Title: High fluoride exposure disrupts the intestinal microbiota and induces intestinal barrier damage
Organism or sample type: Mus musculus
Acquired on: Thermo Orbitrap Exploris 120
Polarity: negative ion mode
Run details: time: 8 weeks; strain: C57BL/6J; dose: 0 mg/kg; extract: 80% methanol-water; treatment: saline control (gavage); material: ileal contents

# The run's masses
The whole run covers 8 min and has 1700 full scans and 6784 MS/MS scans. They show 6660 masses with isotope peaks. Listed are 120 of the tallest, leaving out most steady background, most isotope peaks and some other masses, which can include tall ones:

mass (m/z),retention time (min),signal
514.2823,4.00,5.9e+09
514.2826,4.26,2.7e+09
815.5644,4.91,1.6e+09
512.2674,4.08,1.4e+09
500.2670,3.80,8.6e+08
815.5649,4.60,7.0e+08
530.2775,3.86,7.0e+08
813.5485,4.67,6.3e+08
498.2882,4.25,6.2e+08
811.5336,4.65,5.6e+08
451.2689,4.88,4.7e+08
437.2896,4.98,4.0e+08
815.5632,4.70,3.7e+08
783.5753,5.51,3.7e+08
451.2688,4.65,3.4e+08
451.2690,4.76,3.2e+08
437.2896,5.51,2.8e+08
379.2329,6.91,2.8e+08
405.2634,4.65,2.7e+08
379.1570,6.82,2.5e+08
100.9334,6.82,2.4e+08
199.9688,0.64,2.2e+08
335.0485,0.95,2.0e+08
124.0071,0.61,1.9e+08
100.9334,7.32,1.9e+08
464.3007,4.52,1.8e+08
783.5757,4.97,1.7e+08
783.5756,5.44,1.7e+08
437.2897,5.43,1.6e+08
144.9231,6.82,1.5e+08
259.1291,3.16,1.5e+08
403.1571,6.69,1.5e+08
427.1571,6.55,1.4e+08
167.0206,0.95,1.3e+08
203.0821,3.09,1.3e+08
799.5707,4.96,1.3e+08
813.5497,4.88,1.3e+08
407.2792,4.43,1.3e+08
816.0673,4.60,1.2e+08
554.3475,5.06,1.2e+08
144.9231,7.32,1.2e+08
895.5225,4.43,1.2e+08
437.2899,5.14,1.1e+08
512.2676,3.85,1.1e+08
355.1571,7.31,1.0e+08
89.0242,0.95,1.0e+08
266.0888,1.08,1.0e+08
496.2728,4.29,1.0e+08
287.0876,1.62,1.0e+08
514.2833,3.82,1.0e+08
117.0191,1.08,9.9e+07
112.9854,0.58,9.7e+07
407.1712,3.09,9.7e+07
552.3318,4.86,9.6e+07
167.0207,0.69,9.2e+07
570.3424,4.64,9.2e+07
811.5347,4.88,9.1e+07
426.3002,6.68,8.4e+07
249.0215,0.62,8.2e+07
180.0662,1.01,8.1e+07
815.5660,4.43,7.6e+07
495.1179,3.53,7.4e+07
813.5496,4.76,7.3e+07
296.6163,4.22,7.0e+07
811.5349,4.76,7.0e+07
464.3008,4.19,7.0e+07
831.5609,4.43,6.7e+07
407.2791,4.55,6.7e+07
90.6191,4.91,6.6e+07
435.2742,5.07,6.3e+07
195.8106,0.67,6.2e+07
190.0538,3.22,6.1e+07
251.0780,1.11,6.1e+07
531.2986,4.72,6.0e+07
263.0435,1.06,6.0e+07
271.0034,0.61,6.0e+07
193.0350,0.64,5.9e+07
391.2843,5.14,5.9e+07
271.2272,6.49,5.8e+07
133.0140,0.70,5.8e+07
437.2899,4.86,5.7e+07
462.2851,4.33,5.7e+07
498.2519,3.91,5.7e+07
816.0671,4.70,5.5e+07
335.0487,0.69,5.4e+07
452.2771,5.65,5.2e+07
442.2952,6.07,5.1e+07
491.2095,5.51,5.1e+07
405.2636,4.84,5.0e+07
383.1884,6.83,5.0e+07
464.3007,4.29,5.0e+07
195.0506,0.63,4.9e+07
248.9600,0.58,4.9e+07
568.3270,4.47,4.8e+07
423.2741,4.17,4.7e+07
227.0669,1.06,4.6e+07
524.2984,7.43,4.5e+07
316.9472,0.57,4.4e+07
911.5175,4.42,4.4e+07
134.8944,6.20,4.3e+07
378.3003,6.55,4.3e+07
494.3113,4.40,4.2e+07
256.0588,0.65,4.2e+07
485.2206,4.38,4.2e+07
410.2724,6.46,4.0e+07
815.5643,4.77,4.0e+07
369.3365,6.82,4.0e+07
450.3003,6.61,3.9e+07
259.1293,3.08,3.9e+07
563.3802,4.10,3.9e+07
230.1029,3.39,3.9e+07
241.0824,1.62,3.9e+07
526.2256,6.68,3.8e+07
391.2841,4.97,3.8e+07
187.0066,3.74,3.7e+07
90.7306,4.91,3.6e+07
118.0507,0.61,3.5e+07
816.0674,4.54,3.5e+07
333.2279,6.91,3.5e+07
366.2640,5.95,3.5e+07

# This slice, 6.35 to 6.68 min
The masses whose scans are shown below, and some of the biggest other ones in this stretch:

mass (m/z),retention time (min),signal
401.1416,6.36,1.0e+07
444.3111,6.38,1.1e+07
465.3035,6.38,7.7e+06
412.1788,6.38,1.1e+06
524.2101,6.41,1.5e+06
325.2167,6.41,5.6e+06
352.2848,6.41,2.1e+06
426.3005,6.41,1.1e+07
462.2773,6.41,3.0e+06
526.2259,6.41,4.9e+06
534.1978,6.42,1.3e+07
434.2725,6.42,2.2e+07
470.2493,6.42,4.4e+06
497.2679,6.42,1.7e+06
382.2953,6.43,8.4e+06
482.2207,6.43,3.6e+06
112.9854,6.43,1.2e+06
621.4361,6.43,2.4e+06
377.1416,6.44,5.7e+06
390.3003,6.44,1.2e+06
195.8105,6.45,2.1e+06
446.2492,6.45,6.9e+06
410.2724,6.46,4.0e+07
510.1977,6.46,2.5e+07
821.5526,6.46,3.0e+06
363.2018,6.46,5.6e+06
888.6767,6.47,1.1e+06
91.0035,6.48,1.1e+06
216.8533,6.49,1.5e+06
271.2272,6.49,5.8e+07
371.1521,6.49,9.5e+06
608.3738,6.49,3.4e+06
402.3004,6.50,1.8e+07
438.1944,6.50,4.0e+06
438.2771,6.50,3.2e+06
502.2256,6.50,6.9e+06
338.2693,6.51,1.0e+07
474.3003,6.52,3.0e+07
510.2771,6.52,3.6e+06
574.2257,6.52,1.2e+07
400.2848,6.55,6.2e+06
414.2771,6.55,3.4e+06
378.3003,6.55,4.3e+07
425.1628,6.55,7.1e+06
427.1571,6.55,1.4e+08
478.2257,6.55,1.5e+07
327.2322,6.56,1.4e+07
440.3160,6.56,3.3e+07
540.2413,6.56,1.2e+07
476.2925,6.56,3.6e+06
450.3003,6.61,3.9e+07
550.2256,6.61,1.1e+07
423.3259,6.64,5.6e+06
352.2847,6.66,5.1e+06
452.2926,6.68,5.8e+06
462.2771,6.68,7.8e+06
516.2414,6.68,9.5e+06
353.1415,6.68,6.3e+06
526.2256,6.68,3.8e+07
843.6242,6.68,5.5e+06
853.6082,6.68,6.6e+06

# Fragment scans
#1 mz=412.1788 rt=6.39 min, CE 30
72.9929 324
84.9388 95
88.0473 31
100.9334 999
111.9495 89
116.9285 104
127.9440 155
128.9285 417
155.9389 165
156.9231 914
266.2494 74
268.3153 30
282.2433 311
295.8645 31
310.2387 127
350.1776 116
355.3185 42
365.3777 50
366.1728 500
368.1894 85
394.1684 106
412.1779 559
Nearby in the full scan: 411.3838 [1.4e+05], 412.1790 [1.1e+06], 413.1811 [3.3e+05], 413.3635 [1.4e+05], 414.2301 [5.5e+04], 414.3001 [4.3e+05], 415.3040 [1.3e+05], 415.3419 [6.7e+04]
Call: Neutral losses: H2O to 394.1684, CH2O2 to 366.1728. No formula scored well. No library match.

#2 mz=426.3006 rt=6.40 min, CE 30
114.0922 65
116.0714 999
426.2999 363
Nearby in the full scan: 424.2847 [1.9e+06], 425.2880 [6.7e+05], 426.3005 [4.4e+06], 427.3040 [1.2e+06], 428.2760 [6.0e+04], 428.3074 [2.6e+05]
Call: [M-H]- of FA 22:6 amide of valine, C27H41NO3. Confidence 0.91.
Assigned peaks: 114.0922 = C6H12NO-; 116.0714 = C5H10NO2-; 426.2999 = precursor

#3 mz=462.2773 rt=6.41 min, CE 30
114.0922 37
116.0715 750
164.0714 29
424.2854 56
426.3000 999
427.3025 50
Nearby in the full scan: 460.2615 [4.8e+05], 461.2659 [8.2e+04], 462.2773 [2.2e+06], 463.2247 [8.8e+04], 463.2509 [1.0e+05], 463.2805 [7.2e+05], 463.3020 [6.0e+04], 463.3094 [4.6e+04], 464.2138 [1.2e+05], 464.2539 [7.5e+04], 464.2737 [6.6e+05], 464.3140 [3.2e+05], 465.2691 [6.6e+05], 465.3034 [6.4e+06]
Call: Elutes with scan 2, and together they fit one molecule, C27H41NO3, as [M-H]- there and [M+Cl]- here. The ion is then C27H41ClNO3-.
Assigned peaks: 116.0715 = C5H10NO2-; 426.3000 = C27H40NO3-

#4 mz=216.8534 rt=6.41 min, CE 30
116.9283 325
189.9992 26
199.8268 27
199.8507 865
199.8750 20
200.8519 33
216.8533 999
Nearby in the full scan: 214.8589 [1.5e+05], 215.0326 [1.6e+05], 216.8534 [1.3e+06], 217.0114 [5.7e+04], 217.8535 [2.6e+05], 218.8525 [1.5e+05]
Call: Likely inorganic or metal-containing ion. Confidence 0.80.

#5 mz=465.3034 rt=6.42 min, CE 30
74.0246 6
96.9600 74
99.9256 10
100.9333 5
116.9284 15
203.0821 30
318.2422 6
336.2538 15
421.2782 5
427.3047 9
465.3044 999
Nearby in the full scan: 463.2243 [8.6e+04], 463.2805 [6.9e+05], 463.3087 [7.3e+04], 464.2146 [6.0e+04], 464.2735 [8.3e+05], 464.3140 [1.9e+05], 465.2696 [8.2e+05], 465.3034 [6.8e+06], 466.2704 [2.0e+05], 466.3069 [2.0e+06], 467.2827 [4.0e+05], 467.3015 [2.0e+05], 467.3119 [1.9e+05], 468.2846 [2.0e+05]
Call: [M-H]- of C27H46O4S; a weak lead is cholesterol sulfate, CC(C)CCCC(C)C1CCC2C3CC=C4CC(OS(=O)(=O)O)CCC4(C)C3CCC12C or something close to it.

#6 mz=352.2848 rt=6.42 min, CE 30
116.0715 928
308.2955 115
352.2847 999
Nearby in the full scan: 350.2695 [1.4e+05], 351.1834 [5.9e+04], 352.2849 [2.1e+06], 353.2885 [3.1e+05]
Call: C21H38NO3-; most likely C21H39NO3 as [M-H]-. No structure assigned. Confidence 0.89. Class: Carboxylic acids and derivatives.
Assigned peaks: 116.0715 = C5H10NO2-; 308.2955 = C20H38NO-; 352.2847 = precursor

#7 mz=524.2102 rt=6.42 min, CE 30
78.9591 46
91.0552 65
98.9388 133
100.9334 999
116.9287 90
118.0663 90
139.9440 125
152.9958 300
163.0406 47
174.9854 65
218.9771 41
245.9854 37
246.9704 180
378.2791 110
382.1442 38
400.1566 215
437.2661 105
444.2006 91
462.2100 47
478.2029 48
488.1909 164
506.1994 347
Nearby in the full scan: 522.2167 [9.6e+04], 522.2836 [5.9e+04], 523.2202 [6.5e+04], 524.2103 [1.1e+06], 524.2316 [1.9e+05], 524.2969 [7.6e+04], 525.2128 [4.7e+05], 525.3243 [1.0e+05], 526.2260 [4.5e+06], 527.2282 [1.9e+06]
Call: Neutral losses: H2O to 506.1994. No formula scored well. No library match.

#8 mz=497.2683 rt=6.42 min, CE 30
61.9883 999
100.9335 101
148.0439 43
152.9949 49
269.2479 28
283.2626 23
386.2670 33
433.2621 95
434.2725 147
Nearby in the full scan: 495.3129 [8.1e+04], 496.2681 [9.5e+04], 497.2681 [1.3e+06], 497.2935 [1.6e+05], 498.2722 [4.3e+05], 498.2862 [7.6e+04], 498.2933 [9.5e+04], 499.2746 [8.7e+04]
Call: Tentative formulas, best first: C25H41N2O6S-, score 0.36. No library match.

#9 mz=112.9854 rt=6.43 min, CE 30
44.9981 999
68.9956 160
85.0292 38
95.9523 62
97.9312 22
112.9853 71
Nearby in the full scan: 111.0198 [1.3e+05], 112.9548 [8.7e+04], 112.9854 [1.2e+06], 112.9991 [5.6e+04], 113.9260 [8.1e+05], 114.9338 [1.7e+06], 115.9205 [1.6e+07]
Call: Composition C2H2NaO4-; not identified further. Another ion of the same compound would help confirm this. Confidence 0.92.
Assigned peaks: 44.9981 = CHO2-; 68.9956 = CH2NaO2-; 112.9853 = precursor

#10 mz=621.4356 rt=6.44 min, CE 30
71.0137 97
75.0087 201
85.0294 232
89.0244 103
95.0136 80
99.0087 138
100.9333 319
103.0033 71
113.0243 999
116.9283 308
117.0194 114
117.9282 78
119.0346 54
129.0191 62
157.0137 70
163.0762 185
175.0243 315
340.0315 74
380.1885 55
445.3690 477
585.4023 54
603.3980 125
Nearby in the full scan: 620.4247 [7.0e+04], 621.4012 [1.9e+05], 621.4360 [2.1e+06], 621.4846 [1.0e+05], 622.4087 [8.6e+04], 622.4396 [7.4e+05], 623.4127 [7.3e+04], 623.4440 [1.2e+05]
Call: Best ion formula, uncertain: C36H61O8-. Confidence 0.63.
Assigned peaks: 71.0137 = C3H3O2-; 75.0087 = C2H3O3-; 85.0294 = C4H5O2-; 89.0244 = C3H5O3-; 95.0136 = C5H3O2-; 99.0087 = C4H3O3-; 103.0033 = C3H3O4-; 113.0243 = C5H5O3-; 117.0194 = C4H5O4-; 119.0346 = C4H7O4-; 129.0191 = C5H5O4-; 157.0137 = C6H5O5-; 163.0762 = C10H11O2-; 175.0243 = C6H7O6-; 445.3690 = C29H49O3-

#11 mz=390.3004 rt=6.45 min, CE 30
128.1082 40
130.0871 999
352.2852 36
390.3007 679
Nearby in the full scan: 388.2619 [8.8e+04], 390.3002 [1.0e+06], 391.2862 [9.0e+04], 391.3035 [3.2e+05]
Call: A weak lead: FA 18:3 amide of leucine, C24H41NO3, [M-H]-. Confidence 0.51.
Assigned peaks: 128.1082 = C7H14NO-; 130.0871 = C6H12NO2-; 390.3007 = precursor

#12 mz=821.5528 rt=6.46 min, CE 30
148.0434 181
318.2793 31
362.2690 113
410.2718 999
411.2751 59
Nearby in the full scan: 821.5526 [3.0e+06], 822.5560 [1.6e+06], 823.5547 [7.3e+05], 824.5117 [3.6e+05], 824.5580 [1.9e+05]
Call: Best ion formula, uncertain: C46H81N2O6S2-. Confidence 0.90. Class: Carboxylic acids and derivatives. Another ion of the same compound would help confirm this.
Assigned peaks: 148.0434 = C5H10NO2S-; 362.2690 = C22H36NO3-

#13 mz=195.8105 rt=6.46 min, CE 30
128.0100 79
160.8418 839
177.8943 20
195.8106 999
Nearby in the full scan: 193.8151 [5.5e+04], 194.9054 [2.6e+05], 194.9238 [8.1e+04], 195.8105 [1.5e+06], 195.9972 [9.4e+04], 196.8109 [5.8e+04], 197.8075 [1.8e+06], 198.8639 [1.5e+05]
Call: Likely inorganic or metal-containing ion. This scan alone may not settle the call. Confidence 0.78.

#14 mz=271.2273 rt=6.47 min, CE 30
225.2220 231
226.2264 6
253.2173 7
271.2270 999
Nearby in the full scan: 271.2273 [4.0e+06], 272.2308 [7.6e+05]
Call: Composition C16H31O3-; not identified further. Confidence 1.00. Class: Fatty Acyls.
Assigned peaks: 225.2220 = C15H29O-; 271.2270 = precursor

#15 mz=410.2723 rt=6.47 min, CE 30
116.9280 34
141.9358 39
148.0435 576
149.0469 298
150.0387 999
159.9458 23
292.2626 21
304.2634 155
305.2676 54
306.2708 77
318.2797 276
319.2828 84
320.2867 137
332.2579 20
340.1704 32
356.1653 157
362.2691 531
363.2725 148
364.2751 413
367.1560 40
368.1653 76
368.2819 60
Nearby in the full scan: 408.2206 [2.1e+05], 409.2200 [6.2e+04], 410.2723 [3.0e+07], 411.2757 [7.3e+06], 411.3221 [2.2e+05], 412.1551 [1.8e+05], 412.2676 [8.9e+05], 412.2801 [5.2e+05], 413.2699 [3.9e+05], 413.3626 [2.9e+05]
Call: Best ion formula, uncertain: C23H40NO3S-. Confidence 0.51.
Assigned peaks: 148.0435 = C5H10NO2S-; 150.0387 = C8H8NS-; 304.2634 = C20H34NO-; 318.2797 = C21H36NO-; 362.2691 = C22H36NO3-

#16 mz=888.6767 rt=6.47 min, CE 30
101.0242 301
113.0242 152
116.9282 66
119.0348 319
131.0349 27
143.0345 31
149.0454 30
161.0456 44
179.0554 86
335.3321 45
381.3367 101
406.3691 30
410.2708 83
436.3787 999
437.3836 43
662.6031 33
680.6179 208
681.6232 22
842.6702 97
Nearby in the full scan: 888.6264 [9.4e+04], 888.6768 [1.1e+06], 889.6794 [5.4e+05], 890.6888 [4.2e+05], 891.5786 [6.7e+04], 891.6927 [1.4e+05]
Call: Composition C49H94NO12-; not identified further. Confidence 0.99.
Assigned peaks: 101.0242 = C4H5O3-; 113.0242 = C5H5O3-; 119.0348 = C4H7O4-; 161.0456 = C6H9O5-; 179.0554 = C6H11O6-; 335.3321 = C23H43O-; 381.3367 = C24H45O3-; 436.3787 = C27H50NO3-; 680.6179 = C42H82NO5-; 842.6702 = C48H92NO10-

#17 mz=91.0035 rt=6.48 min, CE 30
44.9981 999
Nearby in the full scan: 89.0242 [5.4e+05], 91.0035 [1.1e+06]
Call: Composition C2H3O4-; not identified further. Confidence 0.94.
Assigned peaks: 44.9981 = CHO2-

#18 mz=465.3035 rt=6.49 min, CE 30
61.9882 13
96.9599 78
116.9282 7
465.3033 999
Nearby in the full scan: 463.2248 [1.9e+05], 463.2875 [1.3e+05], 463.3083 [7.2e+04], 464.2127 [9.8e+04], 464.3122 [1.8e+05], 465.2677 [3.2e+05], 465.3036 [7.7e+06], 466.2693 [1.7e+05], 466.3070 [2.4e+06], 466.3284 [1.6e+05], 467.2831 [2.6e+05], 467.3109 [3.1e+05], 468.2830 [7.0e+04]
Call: Composition C27H45O4S-; not identified further. Confidence 0.92. Class: Steroids and steroid derivatives.
Assigned peaks: 96.9599 = HO4S-; 465.3033 = precursor

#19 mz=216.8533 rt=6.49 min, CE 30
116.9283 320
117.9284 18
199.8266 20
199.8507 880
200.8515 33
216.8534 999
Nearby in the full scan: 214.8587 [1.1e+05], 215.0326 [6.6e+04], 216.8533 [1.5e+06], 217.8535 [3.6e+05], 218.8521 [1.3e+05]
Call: Likely inorganic or metal-containing ion. Confidence 0.80.

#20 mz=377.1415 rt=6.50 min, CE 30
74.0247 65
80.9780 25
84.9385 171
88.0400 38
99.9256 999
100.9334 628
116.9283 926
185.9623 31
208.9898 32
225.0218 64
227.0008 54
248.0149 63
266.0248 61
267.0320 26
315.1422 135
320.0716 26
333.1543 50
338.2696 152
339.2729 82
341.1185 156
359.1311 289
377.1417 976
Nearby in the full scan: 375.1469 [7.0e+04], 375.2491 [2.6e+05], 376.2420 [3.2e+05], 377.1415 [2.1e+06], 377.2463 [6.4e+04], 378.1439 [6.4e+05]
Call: Neutral losses: H2O to 359.1311. No formula scored well. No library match.

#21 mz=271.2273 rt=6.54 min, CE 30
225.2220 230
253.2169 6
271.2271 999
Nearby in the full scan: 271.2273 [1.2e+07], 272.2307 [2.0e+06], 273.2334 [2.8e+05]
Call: Composition C16H31O3-; not identified further. Confidence 1.00. Class: Fatty Acyls.
Assigned peaks: 225.2220 = C15H29O-; 271.2271 = precursor

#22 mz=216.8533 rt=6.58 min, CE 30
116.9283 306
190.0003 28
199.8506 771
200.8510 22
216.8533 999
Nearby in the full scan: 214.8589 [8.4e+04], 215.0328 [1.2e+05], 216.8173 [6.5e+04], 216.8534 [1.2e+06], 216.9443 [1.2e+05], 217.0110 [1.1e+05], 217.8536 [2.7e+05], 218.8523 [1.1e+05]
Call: Likely inorganic or metal-containing ion. Confidence 0.80.

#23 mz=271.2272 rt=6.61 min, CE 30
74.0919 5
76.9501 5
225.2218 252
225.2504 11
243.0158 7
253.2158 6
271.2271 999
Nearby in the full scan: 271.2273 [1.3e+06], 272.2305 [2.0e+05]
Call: Composition C16H31O3-; not identified further. Confidence 1.00. Class: Fatty Acyls.
Assigned peaks: 225.2218 = C15H29O-; 271.2271 = precursor

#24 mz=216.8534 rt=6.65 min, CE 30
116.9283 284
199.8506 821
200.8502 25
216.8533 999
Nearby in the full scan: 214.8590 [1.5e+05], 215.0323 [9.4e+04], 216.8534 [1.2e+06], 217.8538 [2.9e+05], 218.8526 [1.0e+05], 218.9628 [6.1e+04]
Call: Likely inorganic or metal-containing ion. Confidence 0.80.

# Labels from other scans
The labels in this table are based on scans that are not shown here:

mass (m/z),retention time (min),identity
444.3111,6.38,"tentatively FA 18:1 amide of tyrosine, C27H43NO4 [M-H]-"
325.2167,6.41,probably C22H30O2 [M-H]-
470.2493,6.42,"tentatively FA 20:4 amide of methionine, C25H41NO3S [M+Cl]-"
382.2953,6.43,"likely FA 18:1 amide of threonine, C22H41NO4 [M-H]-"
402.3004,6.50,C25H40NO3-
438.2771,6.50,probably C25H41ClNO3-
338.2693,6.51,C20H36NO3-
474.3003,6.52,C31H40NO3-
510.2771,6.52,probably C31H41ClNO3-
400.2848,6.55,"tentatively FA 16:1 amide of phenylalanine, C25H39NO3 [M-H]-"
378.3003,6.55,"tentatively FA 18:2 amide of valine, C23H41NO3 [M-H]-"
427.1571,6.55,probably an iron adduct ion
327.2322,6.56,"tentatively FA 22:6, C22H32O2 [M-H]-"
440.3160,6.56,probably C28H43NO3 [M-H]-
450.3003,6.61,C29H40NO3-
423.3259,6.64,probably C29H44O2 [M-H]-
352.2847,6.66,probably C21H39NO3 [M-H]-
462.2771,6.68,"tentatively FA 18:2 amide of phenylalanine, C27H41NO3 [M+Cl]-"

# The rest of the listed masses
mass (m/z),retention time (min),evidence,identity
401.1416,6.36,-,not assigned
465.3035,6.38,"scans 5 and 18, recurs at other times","tentatively cholesterol sulfate or an isomer, C27H46O4S [M-H]- (perhaps background, or a peak's tail)"
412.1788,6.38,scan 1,not assigned
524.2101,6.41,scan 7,not assigned
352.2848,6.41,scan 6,probably C21H39NO3 [M-H]-
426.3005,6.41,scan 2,"FA 22:6 amide of valine, C27H41NO3 [M-H]-"
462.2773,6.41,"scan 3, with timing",probably [M+Cl]- of the molecule that gives 426.3005 (FA 22:6 amide of valine)
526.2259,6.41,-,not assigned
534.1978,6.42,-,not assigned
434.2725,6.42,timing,probably [M-H]- of the molecule that gives 470.2493 (tentatively FA 20:4 amide of methionine)
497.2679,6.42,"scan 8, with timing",probably [M+NO3]- of the molecule that gives 470.2493 (tentatively FA 20:4 amide of methionine)
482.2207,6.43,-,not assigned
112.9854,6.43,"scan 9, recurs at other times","probably C2H2NaO4- (perhaps background, or a peak's tail)"
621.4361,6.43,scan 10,tentatively C36H61O8-
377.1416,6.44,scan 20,not assigned
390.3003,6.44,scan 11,"tentatively FA 18:3 amide of leucine, C24H41NO3 [M-H]-"
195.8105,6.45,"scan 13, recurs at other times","probably an inorganic or metal-containing ion (perhaps background, or a peak's tail)"
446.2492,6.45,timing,probably [M+Cl]- of the molecule that gives 410.2724 (tentatively C23H41NO3S)
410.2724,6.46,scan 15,"tentatively C23H40NO3S-, which with 446.2492 and 821.5526 fits [M-H]- of C23H41NO3S"
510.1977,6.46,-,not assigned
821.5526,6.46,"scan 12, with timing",probably [2M-H]- of the molecule that gives 410.2724 (tentatively C23H41NO3S)
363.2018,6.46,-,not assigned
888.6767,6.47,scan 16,C49H94NO12-
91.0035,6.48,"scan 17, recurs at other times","C2H3O4- (perhaps background, or a peak's tail)"
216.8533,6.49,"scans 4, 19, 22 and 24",probably an inorganic or metal-containing ion
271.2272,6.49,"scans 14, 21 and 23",C16H31O3-
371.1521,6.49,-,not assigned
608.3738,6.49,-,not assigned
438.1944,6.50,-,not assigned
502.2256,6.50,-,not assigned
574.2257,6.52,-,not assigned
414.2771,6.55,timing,probably [M+Cl]- of the molecule that gives 378.3003 (tentatively FA 18:2 amide of valine)
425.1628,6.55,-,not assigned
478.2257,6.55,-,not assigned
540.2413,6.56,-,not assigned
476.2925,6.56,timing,probably [M+Cl]- of the molecule that gives 440.3160 (C28H43NO3)
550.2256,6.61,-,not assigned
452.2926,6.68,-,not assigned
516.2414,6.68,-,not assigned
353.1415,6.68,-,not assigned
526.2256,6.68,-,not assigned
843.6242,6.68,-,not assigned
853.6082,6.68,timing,probably [2M-H]- of the molecule that gives 462.2771 (tentatively FA 18:2 amide of phenylalanine)

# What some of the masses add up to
- At 6.41 min, 2 masses probably come from one molecule, FA 22:6 amide of valine (C27H41NO3): 426.3005 [M-H]- and 462.2773 [M+Cl]-.
- At 6.42 min, 3 masses probably come from one molecule, tentatively FA 20:4 amide of methionine (C25H41NO3S): 470.2493 [M+Cl]-, 434.2725 [M-H]- and 497.2679 [M+NO3]-.
- At 6.46 min, 3 masses probably come from one molecule, C23H41NO3S: 410.2724 [M-H]-, 446.2492 [M+Cl]- and 821.5526 [2M-H]-.
- At 6.55 min, 2 masses probably come from one molecule, tentatively FA 18:2 amide of valine (C23H41NO3): 378.3003 [M-H]- and 414.2771 [M+Cl]-.
- At 6.56 min, 2 masses probably come from one molecule, C28H43NO3: 440.3160 [M-H]- and 476.2925 [M+Cl]-.
- At 6.68 min, 2 masses probably come from one molecule, tentatively FA 18:2 amide of phenylalanine (C27H41NO3): 462.2771 [M+Cl]- and 853.6082 [2M-H]-.